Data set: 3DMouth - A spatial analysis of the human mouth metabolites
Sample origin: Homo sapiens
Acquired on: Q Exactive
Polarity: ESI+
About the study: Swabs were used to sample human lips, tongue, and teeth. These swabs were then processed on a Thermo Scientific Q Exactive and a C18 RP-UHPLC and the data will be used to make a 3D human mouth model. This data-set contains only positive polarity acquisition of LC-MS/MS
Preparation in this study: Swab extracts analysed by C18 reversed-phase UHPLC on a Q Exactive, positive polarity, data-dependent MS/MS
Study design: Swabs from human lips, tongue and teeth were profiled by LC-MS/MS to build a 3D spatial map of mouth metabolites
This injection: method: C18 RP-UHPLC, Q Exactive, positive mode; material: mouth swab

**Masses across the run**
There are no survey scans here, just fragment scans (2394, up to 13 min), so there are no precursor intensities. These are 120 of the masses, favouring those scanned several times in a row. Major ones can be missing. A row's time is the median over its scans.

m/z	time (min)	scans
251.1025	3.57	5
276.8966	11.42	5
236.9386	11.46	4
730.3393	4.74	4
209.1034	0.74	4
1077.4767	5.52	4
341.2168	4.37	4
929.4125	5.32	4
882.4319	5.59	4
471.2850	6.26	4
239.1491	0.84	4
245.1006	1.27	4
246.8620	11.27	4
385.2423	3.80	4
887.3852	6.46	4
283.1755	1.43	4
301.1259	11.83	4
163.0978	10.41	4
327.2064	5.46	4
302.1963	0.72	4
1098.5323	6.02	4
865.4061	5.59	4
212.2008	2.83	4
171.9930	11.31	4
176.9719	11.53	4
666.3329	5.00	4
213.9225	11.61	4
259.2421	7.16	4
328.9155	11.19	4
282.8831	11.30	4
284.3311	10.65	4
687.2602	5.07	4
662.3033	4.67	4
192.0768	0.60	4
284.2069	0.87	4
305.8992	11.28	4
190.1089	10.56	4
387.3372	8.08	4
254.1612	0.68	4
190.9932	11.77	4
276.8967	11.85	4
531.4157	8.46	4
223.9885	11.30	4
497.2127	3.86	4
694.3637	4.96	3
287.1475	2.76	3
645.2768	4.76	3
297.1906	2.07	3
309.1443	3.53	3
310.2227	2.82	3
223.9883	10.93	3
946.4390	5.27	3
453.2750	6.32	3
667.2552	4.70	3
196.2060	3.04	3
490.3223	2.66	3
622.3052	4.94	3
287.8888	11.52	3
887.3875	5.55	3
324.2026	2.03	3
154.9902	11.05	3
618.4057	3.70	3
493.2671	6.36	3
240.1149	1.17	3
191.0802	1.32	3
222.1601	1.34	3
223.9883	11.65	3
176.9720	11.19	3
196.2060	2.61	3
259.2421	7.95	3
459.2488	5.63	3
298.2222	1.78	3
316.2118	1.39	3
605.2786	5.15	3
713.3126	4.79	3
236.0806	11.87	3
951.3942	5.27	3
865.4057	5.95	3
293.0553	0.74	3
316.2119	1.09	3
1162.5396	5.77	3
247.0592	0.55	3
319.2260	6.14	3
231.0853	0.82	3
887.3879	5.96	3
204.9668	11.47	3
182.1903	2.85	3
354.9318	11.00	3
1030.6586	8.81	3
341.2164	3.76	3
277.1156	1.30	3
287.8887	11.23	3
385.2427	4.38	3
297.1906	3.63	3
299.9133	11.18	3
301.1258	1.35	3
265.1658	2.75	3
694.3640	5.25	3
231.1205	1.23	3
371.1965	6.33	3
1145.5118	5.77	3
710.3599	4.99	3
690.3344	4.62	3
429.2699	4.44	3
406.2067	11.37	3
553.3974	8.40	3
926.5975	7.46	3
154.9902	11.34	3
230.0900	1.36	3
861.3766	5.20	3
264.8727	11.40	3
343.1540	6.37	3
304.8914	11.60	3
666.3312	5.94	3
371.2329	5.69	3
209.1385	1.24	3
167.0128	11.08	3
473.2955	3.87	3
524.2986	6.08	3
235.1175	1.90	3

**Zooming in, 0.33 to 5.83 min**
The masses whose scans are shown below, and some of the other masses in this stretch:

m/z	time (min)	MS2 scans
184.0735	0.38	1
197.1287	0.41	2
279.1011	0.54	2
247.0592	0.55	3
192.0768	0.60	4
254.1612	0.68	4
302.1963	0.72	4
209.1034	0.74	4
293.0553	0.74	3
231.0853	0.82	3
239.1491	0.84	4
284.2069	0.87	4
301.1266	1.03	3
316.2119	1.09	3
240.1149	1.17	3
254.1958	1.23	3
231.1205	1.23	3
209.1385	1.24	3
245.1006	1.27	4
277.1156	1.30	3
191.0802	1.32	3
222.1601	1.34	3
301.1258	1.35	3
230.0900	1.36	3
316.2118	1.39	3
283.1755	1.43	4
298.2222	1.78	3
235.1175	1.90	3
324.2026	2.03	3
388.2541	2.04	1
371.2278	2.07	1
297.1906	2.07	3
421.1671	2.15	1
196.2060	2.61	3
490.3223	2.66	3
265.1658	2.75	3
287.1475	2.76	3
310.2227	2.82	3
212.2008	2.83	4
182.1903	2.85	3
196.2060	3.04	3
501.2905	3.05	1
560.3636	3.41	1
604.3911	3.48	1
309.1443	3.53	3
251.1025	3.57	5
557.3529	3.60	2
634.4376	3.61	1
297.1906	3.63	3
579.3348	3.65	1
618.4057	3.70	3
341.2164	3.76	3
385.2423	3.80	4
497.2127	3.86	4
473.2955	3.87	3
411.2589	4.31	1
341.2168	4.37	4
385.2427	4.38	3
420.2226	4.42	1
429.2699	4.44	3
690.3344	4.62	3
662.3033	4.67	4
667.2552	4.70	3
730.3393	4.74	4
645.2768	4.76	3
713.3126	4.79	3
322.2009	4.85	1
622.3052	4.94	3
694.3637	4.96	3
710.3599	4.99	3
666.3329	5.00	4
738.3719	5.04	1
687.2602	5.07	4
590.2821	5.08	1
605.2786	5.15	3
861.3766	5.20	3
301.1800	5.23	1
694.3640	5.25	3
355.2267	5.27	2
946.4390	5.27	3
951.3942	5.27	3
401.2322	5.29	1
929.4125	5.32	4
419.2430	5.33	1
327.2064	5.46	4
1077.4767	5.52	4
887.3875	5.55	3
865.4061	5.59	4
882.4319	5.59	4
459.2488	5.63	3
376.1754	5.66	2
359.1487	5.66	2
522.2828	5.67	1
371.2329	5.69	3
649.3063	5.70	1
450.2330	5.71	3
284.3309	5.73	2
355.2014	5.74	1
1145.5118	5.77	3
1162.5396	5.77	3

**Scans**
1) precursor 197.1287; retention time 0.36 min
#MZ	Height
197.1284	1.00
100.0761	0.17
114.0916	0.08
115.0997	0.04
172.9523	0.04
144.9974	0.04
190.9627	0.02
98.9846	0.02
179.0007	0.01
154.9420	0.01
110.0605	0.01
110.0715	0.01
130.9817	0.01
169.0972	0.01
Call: The ion is C10H17N2O2+.
Peak formulas, by exact mass: 197.1284 = C10H17N2O2+ (precursor); 169.0972 = C8H13N2O2+ (loss of C2H4); 114.0916 = C6H12NO+ (loss of C4H5NO); 110.0605 = C6H8NO+ (loss of C4H9NO); 100.0761 = C5H10NO+ (loss of C5H7NO)

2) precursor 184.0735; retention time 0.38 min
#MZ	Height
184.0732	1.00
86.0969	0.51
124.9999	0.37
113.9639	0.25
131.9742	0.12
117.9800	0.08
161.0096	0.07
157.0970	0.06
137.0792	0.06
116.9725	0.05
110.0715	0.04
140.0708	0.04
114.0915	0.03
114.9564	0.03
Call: The ion is C5H15NO4P+.
Peak formulas, by exact mass: 184.0732 = C5H15NO4P+ (precursor); 124.9999 = C2H6O4P+ (loss of C3H9N); 86.0969 = C5H12N+ (loss of H3PO4)

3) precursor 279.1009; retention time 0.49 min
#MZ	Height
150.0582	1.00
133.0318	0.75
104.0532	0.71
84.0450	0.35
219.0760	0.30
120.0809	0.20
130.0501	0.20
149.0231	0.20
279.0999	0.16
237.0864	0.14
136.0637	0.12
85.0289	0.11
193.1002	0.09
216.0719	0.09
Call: Ion C10H19N2O5S+, likely [M+H]+ of C10H18N2O5S; structure open.
Structure candidates for C10H18N2O5S [M+H]+, most likely first: gamma-Glutamylmethionine, CSCCC(NC(=O)CCC(N)C(=O)O)C(=O)O, p=0.11; something else, p=0.89
Peak formulas, by exact mass: 279.0999 = C10H19N2O5S+ (precursor); 193.1002 = C7H17N2O2S+ (loss of C3H2O3); 150.0582 = C5H12NO2S+ (loss of C5H7NO3); 149.0231 = C8H5O3+; 136.0637 = C7H8N2O+•; 133.0318 = C5H9O2S+ (loss of C5H10N2O3); 130.0501 = C5H8NO3+ (loss of C5H11NO2S); 120.0809 = C8H10N+; 104.0532 = C4H10NS+ (loss of C6H9NO5); 85.0289 = C4H5O2+ (loss of C6H14N2O3S); 84.0450 = C4H6NO+ (loss of C6H13NO4S)

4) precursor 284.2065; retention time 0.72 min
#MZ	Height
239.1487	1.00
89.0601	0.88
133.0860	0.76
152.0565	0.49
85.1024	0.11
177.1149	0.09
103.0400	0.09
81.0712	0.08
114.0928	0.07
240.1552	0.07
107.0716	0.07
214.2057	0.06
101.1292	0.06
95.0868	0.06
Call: The ion is C12H30NO6+.
Peak formulas, by exact mass: 239.1487 = C10H23O6+ (loss of C2H7N); 152.0565 = C4H10NO5+; 107.0716 = C4H11O3+ (loss of C8H19NO3); 103.0400 = C4H7O3+; 95.0868 = C7H11+; 89.0601 = C4H9O2+; 85.1024 = C6H13+; 81.0712 = C6H9+

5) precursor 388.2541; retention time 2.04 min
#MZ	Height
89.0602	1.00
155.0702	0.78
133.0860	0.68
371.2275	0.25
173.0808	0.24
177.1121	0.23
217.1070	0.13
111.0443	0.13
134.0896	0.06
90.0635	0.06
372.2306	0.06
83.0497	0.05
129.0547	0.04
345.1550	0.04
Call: [M+NH4]+ of C16H34O9; best candidate, uncertain: Octaethylene glycol, OCCOCCOCCOCCOCCOCCOCCOCCO.
Structure candidates for C16H34O9 [M+NH4]+, most likely first: Octaethylene glycol, OCCOCCOCCOCCOCCOCCOCCOCCO, p=0.54; something else, p=0.46
Peak formulas, by exact mass: 371.2275 = C16H35O9+ (loss of NH3); 177.1121 = C8H17O4+; 173.0808 = C8H13O4+; 129.0547 = C6H9O3+; 111.0443 = C6H7O2+; 89.0602 = C4H9O2+; 83.0497 = C5H7O+

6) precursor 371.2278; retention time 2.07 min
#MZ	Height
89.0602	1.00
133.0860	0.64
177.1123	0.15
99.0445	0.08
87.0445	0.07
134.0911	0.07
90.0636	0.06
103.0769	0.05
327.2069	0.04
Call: Comes out with scan 5, and together they fit one molecule, C16H34O9, as [M+NH4]+ there and [M+H]+ here. So this ion is probably C16H35O9+.
Peak formulas, by exact mass: 177.1123 = C8H17O4+ (loss of C8H18O5); 99.0445 = C5H7O2+; 89.0602 = C4H9O2+; 87.0445 = C4H7O2+

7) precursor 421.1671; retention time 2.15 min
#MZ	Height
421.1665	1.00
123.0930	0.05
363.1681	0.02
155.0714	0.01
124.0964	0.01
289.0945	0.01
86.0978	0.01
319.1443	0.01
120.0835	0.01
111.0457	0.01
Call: By mass alone: 123.0930 C7H11N2+, 86.0978 C5H12N+. Possible markers: 86.0978 (leucine or isoleucine immonium).

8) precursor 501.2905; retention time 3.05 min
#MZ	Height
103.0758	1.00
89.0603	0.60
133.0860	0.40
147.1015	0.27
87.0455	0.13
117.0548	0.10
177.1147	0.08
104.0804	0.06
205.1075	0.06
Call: The ion is C22H45O12+. Another ion of the same compound would help confirm this.
Peak formulas, by exact mass: 205.1075 = C9H17O5+; 147.1015 = C7H15O3+; 117.0548 = C5H9O3+; 103.0758 = C5H11O2+; 89.0603 = C4H9O2+

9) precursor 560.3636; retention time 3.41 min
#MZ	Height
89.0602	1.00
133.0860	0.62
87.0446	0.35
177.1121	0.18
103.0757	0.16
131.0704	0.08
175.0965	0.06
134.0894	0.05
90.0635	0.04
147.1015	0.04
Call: Ion C25H54NO12+, likely [M+NH4]+ of C25H50O12; structure open.
Structure candidates for C25H50O12 [M+NH4]+, most likely first: C=CCOCCOCCOCCOCCOCCOCCOCCOCCOCCOCCOCCO, p=0.44; CC(C)(C)OC(=O)CCOCCOCCOCCOCCOCCOCCOCCOCCOCCO, p=0.05; C=C(C)OCCOCCOCCOCCOCCOCCOCCOCCOCCOCCOCCO (in silico), p=0.03; something else, p=0.48
Peak formulas, by exact mass: 177.1121 = C8H17O4+; 175.0965 = C8H15O4+; 147.1015 = C7H15O3+; 131.0704 = C6H11O3+; 103.0757 = C5H11O2+; 89.0602 = C4H9O2+; 87.0446 = C4H7O2+

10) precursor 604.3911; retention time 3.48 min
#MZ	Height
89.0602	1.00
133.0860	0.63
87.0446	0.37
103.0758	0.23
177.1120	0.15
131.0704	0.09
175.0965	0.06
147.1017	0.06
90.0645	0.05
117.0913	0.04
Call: Ion C27H58NO13+, likely [M+NH4]+ of C27H54O13; structure open.
Structure candidates for C27H54O13 [M+NH4]+, most likely first: CC(C)(C)OC(=O)CCOCCOCCOCCOCCOCCOCCOCCOCCOCCOCCO, p=0.29; C=CCOCCOCCOCCOCCOCCOCCOCCOCCOCCOCCOCCOCCO, p=0.14; COC(=O)CCOCCOCCOCCOCCOCCOCCOCCOCCOCCOCCOC(C)C, p=0.08; something else, p=0.49
Peak formulas, by exact mass: 177.1120 = C8H17O4+; 175.0965 = C8H15O4+; 147.1017 = C7H15O3+; 131.0704 = C6H11O3+; 117.0913 = C6H13O2+; 103.0758 = C5H11O2+; 89.0602 = C4H9O2+; 87.0446 = C4H7O2+

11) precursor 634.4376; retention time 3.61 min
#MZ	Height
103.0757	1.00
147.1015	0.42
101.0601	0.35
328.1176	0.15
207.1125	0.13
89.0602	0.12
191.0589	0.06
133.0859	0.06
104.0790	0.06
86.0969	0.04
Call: Ion C29H64NO13+, likely [M+NH4]+ of C29H60O13; structure open.
Peak formulas, by exact mass: 147.1015 = C7H15O3+; 103.0757 = C5H11O2+; 101.0601 = C5H9O2+; 89.0602 = C4H9O2+

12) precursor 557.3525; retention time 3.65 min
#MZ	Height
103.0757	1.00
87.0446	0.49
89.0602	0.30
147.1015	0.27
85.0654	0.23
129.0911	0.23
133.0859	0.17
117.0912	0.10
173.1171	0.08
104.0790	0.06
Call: [M+H]+ of C26H52O12; best candidate, uncertain: C=CCOCCOCCOCCOCCOCCOCCOCCOCCOCCOCCOCCOC.
Structure candidates for C26H52O12 [M+H]+, most likely first: C=CCOCCOCCOCCOCCOCCOCCOCCOCCOCCOCCOCCOC, p=0.61; COCCOCCOCCOCCOCCOCCOCCOCCOCCOCCOC1CCCCO1, p=0.06; C=COCCCOCCOCCOCCOCCOCCOCCOCCOCCOCCOCCOC, p=0.03; something else, p=0.30
Peak formulas, by exact mass: 173.1171 = C9H17O3+; 147.1015 = C7H15O3+; 129.0911 = C7H13O2+; 117.0912 = C6H13O2+; 103.0757 = C5H11O2+; 89.0602 = C4H9O2+; 87.0446 = C4H7O2+; 85.0654 = C5H9O+

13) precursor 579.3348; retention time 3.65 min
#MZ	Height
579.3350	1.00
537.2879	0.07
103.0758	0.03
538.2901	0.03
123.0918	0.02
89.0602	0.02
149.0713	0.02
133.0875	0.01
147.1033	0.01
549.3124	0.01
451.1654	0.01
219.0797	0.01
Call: Elutes with scan 12, and together they fit one molecule, C26H52O12, as [M+H]+ there and [M+Na]+ here. So this ion is probably C26H52NaO12+.
Peak formulas, by exact mass: 579.3350 = C26H52NaO12+ (precursor); 537.2879 = C23H46NaO12+ (loss of C3H6); 103.0758 = C5H11O2+; 89.0602 = C4H9O2+

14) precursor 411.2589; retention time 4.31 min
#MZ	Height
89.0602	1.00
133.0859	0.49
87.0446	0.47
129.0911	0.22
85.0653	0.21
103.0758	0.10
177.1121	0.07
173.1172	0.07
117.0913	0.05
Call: Ion C19H39O9+, likely [M+H]+ of C19H38O9; structure open.
Structure candidates for C19H38O9 [M+H]+, most likely first: C=CCOCCOCCOCCOCCOCCOCCOCCOCCO, p=0.41; C=C(C)OCCOCCOCCOCCOCCOCCOCCOCCO, p=0.05; something else, p=0.54
Peak formulas, by exact mass: 177.1121 = C8H17O4+; 173.1172 = C9H17O3+; 129.0911 = C7H13O2+; 117.0913 = C6H13O2+; 103.0758 = C5H11O2+; 89.0602 = C4H9O2+; 87.0446 = C4H7O2+; 85.0653 = C5H9O+

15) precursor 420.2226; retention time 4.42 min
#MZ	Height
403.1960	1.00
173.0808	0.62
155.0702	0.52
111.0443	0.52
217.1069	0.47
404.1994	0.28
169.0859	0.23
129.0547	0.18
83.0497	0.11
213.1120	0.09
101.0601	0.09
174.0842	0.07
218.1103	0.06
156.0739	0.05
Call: Ion C19H34NO9+, likely [M+NH4]+ of C19H30O9; structure open.
Peak formulas, by exact mass: 403.1960 = C19H31O9+ (loss of NH3); 217.1069 = C10H17O5+; 213.1120 = C11H17O4+; 173.0808 = C8H13O4+; 169.0859 = C9H13O3+; 129.0547 = C6H9O3+; 111.0443 = C6H7O2+; 101.0601 = C5H9O2+; 83.0497 = C5H7O+

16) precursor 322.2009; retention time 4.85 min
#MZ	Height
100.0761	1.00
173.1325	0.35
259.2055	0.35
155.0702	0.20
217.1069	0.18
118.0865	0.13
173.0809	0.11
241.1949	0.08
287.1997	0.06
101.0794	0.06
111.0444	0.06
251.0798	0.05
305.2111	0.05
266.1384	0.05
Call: Ion C18H28NO4+, likely [M+H]+ of C18H27NO4; structure open.
Peak formulas, by exact mass: 266.1384 = C14H20NO4+ (loss of C4H8); 173.1325 = C13H17+ (loss of C5H11NO4); 173.0809 = C8H13O4+ (loss of C10H15N); 118.0865 = C5H12NO2+; 111.0444 = C6H7O2+; 100.0761 = C5H10NO+

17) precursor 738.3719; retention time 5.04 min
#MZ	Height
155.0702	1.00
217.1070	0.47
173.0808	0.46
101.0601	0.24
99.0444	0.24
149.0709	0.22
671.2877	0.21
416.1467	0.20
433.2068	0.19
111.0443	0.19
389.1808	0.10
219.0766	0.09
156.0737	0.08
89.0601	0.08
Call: Ranked ion formulas (unconfirmed): C41H53N3NaO8+ 0.10. By mass alone: 89.0601 C4H9O2+.

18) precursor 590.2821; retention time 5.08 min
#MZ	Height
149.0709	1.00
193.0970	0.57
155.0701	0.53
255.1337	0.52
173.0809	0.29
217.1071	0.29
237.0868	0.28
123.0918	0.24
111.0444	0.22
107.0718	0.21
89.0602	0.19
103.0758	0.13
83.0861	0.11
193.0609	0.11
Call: By mass alone: 123.0918 C7H11N2+, 89.0602 C4H9O2+, 83.0861 C6H11+. Possible markers: 89.0602 (polyethylene glycol unit).

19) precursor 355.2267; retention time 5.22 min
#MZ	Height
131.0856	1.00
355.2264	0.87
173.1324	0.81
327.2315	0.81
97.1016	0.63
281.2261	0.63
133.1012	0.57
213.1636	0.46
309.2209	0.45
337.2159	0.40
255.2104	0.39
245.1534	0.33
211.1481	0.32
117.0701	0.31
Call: The ion is C23H31O3+.
Peak formulas, by exact mass: 355.2264 = C23H31O3+ (precursor); 337.2159 = C23H29O2+ (loss of H2O); 327.2315 = C22H31O2+ (loss of CO); 309.2209 = C22H29O+ (loss of CH2O2); 281.2261 = C21H29+ (loss of C2H2O3); 255.2104 = C19H27+ (loss of C4H4O3); 245.1534 = C16H21O2+ (loss of C7H10O); 213.1636 = C16H21+ (loss of C7H10O3); 211.1481 = C16H19+ (loss of C7H12O3); 173.1324 = C13H17+ (loss of C10H14O3); 131.0856 = C10H11+; 117.0701 = C9H9+; 97.1016 = C7H13+

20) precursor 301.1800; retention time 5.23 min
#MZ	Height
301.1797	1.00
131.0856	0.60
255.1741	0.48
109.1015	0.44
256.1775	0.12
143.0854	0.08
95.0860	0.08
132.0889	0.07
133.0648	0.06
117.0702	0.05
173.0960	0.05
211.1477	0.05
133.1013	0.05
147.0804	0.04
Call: The ion is C19H25O3+.
Peak formulas, by exact mass: 301.1797 = C19H25O3+ (precursor); 255.1741 = C18H23O+ (loss of CH2O2); 211.1477 = C16H19+ (loss of C3H6O3); 173.0960 = C12H13O+ (loss of C7H12O2); 147.0804 = C10H11O+ (loss of C9H14O2); 143.0854 = C11H11+ (loss of C8H14O3); 133.0648 = C9H9O+ (loss of C10H16O2); 131.0856 = C10H11+ (loss of C9H14O3); 117.0702 = C9H9+ (loss of C10H16O3); 109.1015 = C8H13+ (loss of C11H12O3); 95.0860 = C7H11+

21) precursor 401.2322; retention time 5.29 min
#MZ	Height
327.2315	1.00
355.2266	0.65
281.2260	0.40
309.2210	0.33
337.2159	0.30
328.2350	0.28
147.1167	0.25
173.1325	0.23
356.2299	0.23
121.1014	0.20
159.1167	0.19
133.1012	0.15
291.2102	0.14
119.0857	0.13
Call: The ion is C24H33O5+.
Peak formulas, by exact mass: 355.2266 = C23H31O3+ (loss of CH2O2); 337.2159 = C23H29O2+ (loss of CH2O2 + H2O); 327.2315 = C22H31O2+ (loss of C2H2O3); 309.2210 = C22H29O+ (loss of C2H4O4); 291.2102 = C22H27+ (loss of C2H6O5); 281.2260 = C21H29+ (loss of C3H4O5); 173.1325 = C13H17+; 159.1167 = C12H15+; 147.1167 = C11H15+; 121.1014 = C9H13+; 119.0857 = C9H11+

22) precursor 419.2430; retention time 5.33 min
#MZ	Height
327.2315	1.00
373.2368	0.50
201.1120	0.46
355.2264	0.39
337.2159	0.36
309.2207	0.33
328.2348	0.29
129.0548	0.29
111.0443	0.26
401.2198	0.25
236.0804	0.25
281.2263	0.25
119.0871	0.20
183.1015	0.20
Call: Tentatively CC(C)C1=CC23CCC4C(C)(C(=O)O)CCCC4(C)C2CC1C(C(=O)O)C3C(=O)O or a related isomer (C24H34O6, [M+H]+).
Structure candidates for C24H34O6 [M+H]+, most likely first: CC(C)C1=CC23CCC4C(C)(C(=O)O)CCCC4(C)C2CC1C(C(=O)O)C3C(=O)O, p=0.20; CC(C)C1=CC23CCC4C(C)(C(=O)O)CCCC4(C)C2CC1C(OC=O)C3C(=O)O, p=0.04; something else, p=0.76
Peak formulas, by exact mass: 373.2368 = C23H33O4+ (loss of CH2O2); 355.2264 = C23H31O3+ (loss of CH2O2 + H2O); 337.2159 = C23H29O2+; 327.2315 = C22H31O2+ (loss of C2H4O4); 309.2207 = C22H29O+ (loss of C2H6O5); 281.2263 = C21H29+ (loss of C3H6O6); 201.1120 = C10H17O4+; 183.1015 = C10H15O3+; 129.0548 = C6H9O3+; 111.0443 = C6H7O2+

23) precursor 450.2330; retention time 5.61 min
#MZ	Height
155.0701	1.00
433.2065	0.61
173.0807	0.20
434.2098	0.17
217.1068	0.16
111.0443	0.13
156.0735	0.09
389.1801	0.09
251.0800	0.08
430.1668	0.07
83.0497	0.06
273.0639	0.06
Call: [M+NH4]+ of C20H32O10, probably 1,4,7,14,17,20-hexaoxacyclohexacosane-8,13,21,26-tetrone, O=C1CCCCC(=O)OCCOCCOC(=O)CCCCC(=O)OCCOCCO1.
Structure candidates for C20H32O10 [M+NH4]+, most likely first: 1,4,7,14,17,20-hexaoxacyclohexacosane-8,13,21,26-tetrone, O=C1CCCCC(=O)OCCOCCOC(=O)CCCCC(=O)OCCOCCO1, p=0.73; something else, p=0.27
Peak formulas, by exact mass: 433.2065 = C20H33O10+ (loss of NH3); 389.1801 = C18H29O9+ (loss of C2H7NO); 217.1068 = C10H17O5+; 173.0807 = C8H13O4+; 111.0443 = C6H7O2+; 83.0497 = C5H7O+

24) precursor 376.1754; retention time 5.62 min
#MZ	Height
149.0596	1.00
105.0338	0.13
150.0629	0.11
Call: [M+NH4]+ of C20H22O6: Triethylene glycol dibenzoate, O=C(OCCOCCOCCOC(=O)c1ccccc1)c1ccccc1. Likely class: Benzene and substituted derivatives.
Structure candidates for C20H22O6 [M+NH4]+, most likely first: Triethylene glycol dibenzoate, O=C(OCCOCCOCCOC(=O)c1ccccc1)c1ccccc1, p=0.97; something else, p=0.03
Peak formulas, by exact mass: 149.0596 = C9H9O2+; 105.0338 = C7H5O+ benzoyl

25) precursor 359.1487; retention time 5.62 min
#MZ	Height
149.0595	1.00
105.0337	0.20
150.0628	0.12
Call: Comes out with scan 24, and the two masses fit one molecule, C20H22O6, as [M+NH4]+ there and [M+H]+ here. [M+H]+ of C20H22O6, probably Triethylene glycol dibenzoate, O=C(OCCOCCOCCOC(=O)c1ccccc1)c1ccccc1.
Structure candidates for C20H22O6 [M+H]+, most likely first: Triethylene glycol dibenzoate, O=C(OCCOCCOCCOC(=O)c1ccccc1)c1ccccc1, p=0.89; something else, p=0.11
Peak formulas, by exact mass: 149.0595 = C9H9O2+; 105.0337 = C7H5O+ benzoyl

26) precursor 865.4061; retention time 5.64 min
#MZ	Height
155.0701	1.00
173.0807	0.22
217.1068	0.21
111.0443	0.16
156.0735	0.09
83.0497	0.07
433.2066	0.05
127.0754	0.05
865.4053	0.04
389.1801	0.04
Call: Tentative composition C40H65O20+.
Peak formulas, by exact mass: 865.4053 = C40H65O20+ (precursor); 433.2066 = C20H33O10+; 389.1801 = C18H29O9+; 217.1068 = C10H17O5+; 173.0807 = C8H13O4+; 127.0754 = C7H11O2+; 111.0443 = C6H7O2+; 83.0497 = C5H7O+

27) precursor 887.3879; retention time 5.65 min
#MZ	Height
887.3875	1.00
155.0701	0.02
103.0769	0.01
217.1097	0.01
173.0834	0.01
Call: The ion is C40H64NaO20+. Another ion of the same compound would help confirm this.

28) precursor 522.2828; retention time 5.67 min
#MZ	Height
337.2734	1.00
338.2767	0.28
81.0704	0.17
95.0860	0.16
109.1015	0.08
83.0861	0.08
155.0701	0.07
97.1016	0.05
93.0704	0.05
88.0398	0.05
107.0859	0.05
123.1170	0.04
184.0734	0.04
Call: The ion is C24H45NO9P+.
Peak formulas, by exact mass: 337.2734 = C21H37O3+ (loss of C3H8NO6P); 184.0734 = C5H15NO4P+; 123.1170 = C9H15+; 109.1015 = C8H13+; 107.0859 = C8H11+; 97.1016 = C7H13+; 95.0860 = C7H11+; 93.0704 = C7H9+; 88.0398 = C3H6NO2+; 83.0861 = C6H11+; 81.0704 = C6H9+

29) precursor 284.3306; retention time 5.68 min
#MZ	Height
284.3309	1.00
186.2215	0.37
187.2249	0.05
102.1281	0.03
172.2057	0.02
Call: Tentative composition C19H42N+.
Peak formulas, by exact mass: 284.3309 = C19H42N+ (precursor); 186.2215 = C12H28N+ (loss of C7H14); 172.2057 = C11H26N+ (loss of C8H16); 102.1281 = C6H16N+ (loss of C13H26)

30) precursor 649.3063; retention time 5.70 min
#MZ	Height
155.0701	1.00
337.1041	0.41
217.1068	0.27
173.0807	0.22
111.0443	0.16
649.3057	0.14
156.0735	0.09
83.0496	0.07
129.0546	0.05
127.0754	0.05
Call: Tentative composition C30H49O15+.
Structure candidates for C30H48O15 [M+H]+, most likely first: O=C1CCCCC(=O)OCCOCCOC(=O)CCCCC(=O)OCCOCCOC(=O)CCCCC(=O)OCCOCCO1 (in silico), p=0.22; something else, p=0.78
Peak formulas, by exact mass: 649.3057 = C30H49O15+ (precursor); 217.1068 = C10H17O5+; 173.0807 = C8H13O4+; 129.0546 = C6H9O3+; 127.0754 = C7H11O2+; 111.0443 = C6H7O2+; 83.0496 = C5H7O+

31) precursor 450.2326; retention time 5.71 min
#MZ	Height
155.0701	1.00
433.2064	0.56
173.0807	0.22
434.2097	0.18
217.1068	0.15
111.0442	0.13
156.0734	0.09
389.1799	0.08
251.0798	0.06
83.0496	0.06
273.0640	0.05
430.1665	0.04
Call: [M+NH4]+ of C20H32O10, probably 1,4,7,14,17,20-hexaoxacyclohexacosane-8,13,21,26-tetrone, O=C1CCCCC(=O)OCCOCCOC(=O)CCCCC(=O)OCCOCCO1. Likely class: Carboxylic acids and derivatives.
Structure candidates for C20H32O10 [M+NH4]+, most likely first: 1,4,7,14,17,20-hexaoxacyclohexacosane-8,13,21,26-tetrone, O=C1CCCCC(=O)OCCOCCOC(=O)CCCCC(=O)OCCOCCO1, p=0.73; something else, p=0.27
Peak formulas, by exact mass: 433.2064 = C20H33O10+ (loss of NH3); 389.1799 = C18H29O9+ (loss of C2H7NO); 217.1068 = C10H17O5+; 173.0807 = C8H13O4+; 111.0442 = C6H7O2+; 83.0496 = C5H7O+

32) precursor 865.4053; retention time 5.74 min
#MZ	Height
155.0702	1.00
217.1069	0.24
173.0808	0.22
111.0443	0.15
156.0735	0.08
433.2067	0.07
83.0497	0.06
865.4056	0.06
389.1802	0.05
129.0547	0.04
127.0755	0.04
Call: Tentative composition C40H65O20+.
Peak formulas, by exact mass: 865.4056 = C40H65O20+ (precursor); 433.2067 = C20H33O10+; 389.1802 = C18H29O9+; 217.1069 = C10H17O5+; 173.0808 = C8H13O4+; 129.0547 = C6H9O3+; 127.0755 = C7H11O2+; 111.0443 = C6H7O2+; 83.0497 = C5H7O+

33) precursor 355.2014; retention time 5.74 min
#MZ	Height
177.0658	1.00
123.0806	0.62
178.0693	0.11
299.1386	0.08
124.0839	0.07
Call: The ion is C21H27N2O3+.
Peak formulas, by exact mass: 299.1386 = C17H19N2O3+ (loss of C4H8); 177.0658 = C9H9N2O2+ (loss of C12H18O); 123.0806 = C8H11O+

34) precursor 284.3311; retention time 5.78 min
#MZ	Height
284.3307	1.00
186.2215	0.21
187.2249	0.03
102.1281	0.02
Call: Tentative composition C19H42N+.
Peak formulas, by exact mass: 284.3307 = C19H42N+ (precursor); 186.2215 = C12H28N+ (loss of C7H14); 102.1281 = C6H16N+ (loss of C13H26)

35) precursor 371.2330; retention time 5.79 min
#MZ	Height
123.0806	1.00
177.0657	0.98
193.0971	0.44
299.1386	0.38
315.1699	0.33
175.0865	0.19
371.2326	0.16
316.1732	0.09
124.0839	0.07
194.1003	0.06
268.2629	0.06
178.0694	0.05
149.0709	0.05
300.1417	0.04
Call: Ion C22H31N2O3+, likely [M+H]+ of C22H30N2O3; structure open.
Peak formulas, by exact mass: 371.2326 = C22H31N2O3+ (precursor); 315.1699 = C18H23N2O3+ (loss of C4H8); 299.1386 = C17H19N2O3+ (loss of C5H12); 193.0971 = C10H13N2O2+ (loss of C12H18O); 177.0657 = C9H9N2O2+ (loss of C13H22O); 175.0865 = C10H11N2O+ (loss of C12H20O2); 149.0709 = C8H9N2O+; 123.0806 = C8H11O+

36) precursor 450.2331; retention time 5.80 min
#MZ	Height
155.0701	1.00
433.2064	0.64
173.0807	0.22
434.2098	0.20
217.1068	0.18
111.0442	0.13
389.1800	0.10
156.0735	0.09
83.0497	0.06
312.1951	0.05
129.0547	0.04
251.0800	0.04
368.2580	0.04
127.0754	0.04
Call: [M+NH4]+ of C20H32O10, probably 1,4,7,14,17,20-hexaoxacyclohexacosane-8,13,21,26-tetrone, O=C1CCCCC(=O)OCCOCCOC(=O)CCCCC(=O)OCCOCCO1. Likely class: Carboxylic acids and derivatives.
Structure candidates for C20H32O10 [M+NH4]+, most likely first: 1,4,7,14,17,20-hexaoxacyclohexacosane-8,13,21,26-tetrone, O=C1CCCCC(=O)OCCOCCOC(=O)CCCCC(=O)OCCOCCO1, p=0.74; something else, p=0.26
Peak formulas, by exact mass: 433.2064 = C20H33O10+ (loss of NH3); 389.1800 = C18H29O9+ (loss of C2H7NO); 217.1068 = C10H17O5+; 173.0807 = C8H13O4+; 129.0547 = C6H9O3+; 127.0754 = C7H11O2+; 111.0442 = C6H7O2+; 83.0497 = C5H7O+

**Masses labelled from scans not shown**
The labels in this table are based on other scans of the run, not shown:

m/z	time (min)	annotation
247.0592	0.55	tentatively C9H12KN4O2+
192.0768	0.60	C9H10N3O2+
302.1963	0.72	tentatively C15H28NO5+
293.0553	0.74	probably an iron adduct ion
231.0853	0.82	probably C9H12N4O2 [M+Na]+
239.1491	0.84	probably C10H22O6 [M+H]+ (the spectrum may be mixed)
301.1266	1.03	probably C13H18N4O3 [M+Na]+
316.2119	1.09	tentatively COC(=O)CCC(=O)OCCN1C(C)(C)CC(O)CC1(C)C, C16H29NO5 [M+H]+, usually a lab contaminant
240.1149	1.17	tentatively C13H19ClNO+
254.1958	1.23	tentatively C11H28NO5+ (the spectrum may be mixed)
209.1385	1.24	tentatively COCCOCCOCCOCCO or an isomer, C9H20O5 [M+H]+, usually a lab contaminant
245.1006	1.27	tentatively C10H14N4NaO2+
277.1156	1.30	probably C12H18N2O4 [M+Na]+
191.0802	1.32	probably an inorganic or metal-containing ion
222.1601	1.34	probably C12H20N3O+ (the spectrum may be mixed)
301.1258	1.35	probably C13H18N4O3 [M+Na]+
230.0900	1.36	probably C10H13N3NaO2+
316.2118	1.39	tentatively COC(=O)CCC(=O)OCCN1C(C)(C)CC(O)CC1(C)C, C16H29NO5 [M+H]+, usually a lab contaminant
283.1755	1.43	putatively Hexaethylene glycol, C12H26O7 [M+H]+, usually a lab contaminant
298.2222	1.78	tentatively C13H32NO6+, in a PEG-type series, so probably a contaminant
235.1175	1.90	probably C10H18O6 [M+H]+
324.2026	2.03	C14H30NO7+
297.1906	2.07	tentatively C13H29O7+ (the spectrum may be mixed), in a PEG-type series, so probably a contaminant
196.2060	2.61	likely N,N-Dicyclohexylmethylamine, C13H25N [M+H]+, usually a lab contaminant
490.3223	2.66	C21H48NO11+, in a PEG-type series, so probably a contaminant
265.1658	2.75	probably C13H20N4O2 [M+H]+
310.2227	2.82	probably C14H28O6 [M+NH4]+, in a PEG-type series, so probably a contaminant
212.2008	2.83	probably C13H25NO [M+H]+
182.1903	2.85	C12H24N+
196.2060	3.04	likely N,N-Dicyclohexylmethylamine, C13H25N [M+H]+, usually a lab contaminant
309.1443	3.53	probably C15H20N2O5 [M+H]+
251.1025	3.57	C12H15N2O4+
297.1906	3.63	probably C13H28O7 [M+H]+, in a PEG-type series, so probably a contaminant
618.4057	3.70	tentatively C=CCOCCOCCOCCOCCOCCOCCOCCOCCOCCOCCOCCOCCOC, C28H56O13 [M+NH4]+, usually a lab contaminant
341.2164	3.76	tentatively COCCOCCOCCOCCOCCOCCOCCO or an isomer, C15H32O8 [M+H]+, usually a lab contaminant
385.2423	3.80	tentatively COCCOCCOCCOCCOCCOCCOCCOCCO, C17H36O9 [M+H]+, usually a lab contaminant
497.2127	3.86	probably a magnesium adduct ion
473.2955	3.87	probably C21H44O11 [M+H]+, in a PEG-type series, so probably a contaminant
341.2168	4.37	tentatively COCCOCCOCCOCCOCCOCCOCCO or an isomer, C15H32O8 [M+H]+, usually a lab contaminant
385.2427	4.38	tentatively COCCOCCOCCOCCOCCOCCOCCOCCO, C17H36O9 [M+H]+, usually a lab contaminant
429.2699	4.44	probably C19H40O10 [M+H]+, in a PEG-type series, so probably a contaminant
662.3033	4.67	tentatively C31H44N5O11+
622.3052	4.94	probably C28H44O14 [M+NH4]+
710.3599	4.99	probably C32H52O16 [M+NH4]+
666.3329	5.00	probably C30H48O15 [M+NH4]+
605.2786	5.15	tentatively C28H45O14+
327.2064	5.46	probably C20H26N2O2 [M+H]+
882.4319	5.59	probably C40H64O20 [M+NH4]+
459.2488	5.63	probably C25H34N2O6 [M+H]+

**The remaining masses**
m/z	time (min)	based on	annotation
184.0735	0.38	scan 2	C5H15NO4P+
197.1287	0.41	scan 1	C10H17N2O2+
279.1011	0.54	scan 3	probably C10H18N2O5S [M+H]+
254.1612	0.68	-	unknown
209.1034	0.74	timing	probably [M+H]+ of the molecule that gives 231.0853 (C9H12N4O2)
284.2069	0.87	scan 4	C12H30NO6+
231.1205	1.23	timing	probably [M+Na]+ of the molecule that gives 209.1385 (tentatively COCCOCCOCCOCCO or an isomer), usually a lab contaminant
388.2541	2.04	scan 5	tentatively Octaethylene glycol, C16H34O9 [M+NH4]+, usually a lab contaminant
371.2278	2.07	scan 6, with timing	probably [M+H]+ of the molecule that gives 388.2541 (tentatively Octaethylene glycol), usually a lab contaminant
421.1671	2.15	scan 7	unknown
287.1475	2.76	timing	probably [M+Na]+ of the molecule that gives 265.1658 (C13H20N4O2)
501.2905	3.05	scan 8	probably C22H45O12+
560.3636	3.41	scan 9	probably C25H50O12 [M+NH4]+, in a PEG-type series, so probably a contaminant
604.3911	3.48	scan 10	probably C27H54O13 [M+NH4]+, in a PEG-type series, so probably a contaminant
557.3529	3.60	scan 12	tentatively C=CCOCCOCCOCCOCCOCCOCCOCCOCCOCCOCCOCCOC, C26H52O12 [M+H]+, usually a lab contaminant
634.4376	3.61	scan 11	probably C29H60O13 [M+NH4]+
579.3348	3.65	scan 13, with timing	probably [M+Na]+ of the molecule that gives 557.3529 (tentatively C=CCOCCOCCOCCOCCOCCOCCOCCOCCOCCOCCOCCOC), usually a lab contaminant
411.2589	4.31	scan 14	probably C19H38O9 [M+H]+
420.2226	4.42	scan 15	probably C19H30O9 [M+NH4]+
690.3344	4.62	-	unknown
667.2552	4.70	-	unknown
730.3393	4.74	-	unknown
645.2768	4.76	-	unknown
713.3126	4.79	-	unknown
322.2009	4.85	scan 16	probably C18H27NO4 [M+H]+
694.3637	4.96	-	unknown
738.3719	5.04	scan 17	unknown
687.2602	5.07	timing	probably [M+K]+ of the molecule that gives 666.3329 (C30H48O15)
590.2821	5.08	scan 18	unknown
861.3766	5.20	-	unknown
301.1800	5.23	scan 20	C19H25O3+
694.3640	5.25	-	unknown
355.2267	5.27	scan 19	C23H31O3+
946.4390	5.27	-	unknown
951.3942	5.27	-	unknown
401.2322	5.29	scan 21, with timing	probably [M+H-H2O]+ of the molecule that gives 419.2430 (C24H34O6)
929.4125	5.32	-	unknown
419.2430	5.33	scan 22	tentatively CC(C)C1=CC23CCC4C(C)(C(=O)O)CCCC4(C)C2CC1C(C(=O)O)C3C(=O)O or an isomer, C24H34O6 [M+H]+
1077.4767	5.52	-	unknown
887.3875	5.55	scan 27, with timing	probably [M+Na]+ of the molecule that gives 882.4319 (C40H64O20)
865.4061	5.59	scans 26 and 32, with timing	probably [M+H]+ of the molecule that gives 882.4319 (C40H64O20)
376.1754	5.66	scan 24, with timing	probably [M+NH4]+ of the molecule that gives 359.1487 (likely Triethylene glycol dibenzoate), usually a lab contaminant
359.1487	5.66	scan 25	likely Triethylene glycol dibenzoate, C20H22O6 [M+H]+, usually a lab contaminant
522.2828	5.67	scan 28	C24H45NO9P+
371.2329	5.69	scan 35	probably C22H30N2O3 [M+H]+
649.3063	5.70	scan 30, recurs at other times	tentatively C30H49O15+ (perhaps background, or a peak's tail)
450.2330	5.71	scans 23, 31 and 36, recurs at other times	likely 1,4,7,14,17,20-hexaoxacyclohexacosane-8,13,21,26-tetrone, C20H32O10 [M+NH4]+, usually a lab contaminant (perhaps background, or a peak's tail)
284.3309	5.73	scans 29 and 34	tentatively C19H42N+
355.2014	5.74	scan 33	C21H27N2O3+
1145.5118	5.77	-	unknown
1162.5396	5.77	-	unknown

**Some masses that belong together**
- At 0.82 min, 2 masses probably come from one molecule, C9H12N4O2: 231.0853 [M+Na]+ and 209.1034 [M+H]+.
- At 1.24 min, 2 masses probably come from one molecule, tentatively COCCOCCOCCOCCO or an isomer (C9H20O5), usually a lab contaminant: 209.1385 [M+H]+ and 231.1205 [M+Na]+.
- At 2.04 min, 2 masses probably come from one molecule, tentatively Octaethylene glycol (C16H34O9), usually a lab contaminant: 388.2541 [M+NH4]+ and 371.2278 [M+H]+.
- At 2.75 min, 2 masses probably come from one molecule, C13H20N4O2: 265.1658 [M+H]+ and 287.1475 [M+Na]+.
- At 3.60 min, 2 masses probably come from one molecule, tentatively C=CCOCCOCCOCCOCCOCCOCCOCCOCCOCCOCCOCCOC (C26H52O12), usually a lab contaminant: 557.3529 [M+H]+ and 579.3348 [M+Na]+.
- At 5.00 min, 2 masses probably come from one molecule, C30H48O15: 666.3329 [M+NH4]+ and 687.2602 [M+K]+.
- At 5.33 min, 2 masses probably come from one molecule, tentatively CC(C)C1=CC23CCC4C(C)(C(=O)O)CCCC4(C)C2CC1C(C(=O)O)C3C(=O)O or an isomer (C24H34O6): 419.2430 [M+H]+ and 401.2322 [M+H-H2O]+.
- At 5.59 min, 3 masses probably come from one molecule, C40H64O20: 882.4319 [M+NH4]+, 865.4061 [M+H]+ and 887.3875 [M+Na]+.
- At 5.66 min, 2 masses probably come from one molecule, likely Triethylene glycol dibenzoate (C20H22O6), usually a lab contaminant: 359.1487 [M+H]+ and 376.1754 [M+NH4]+.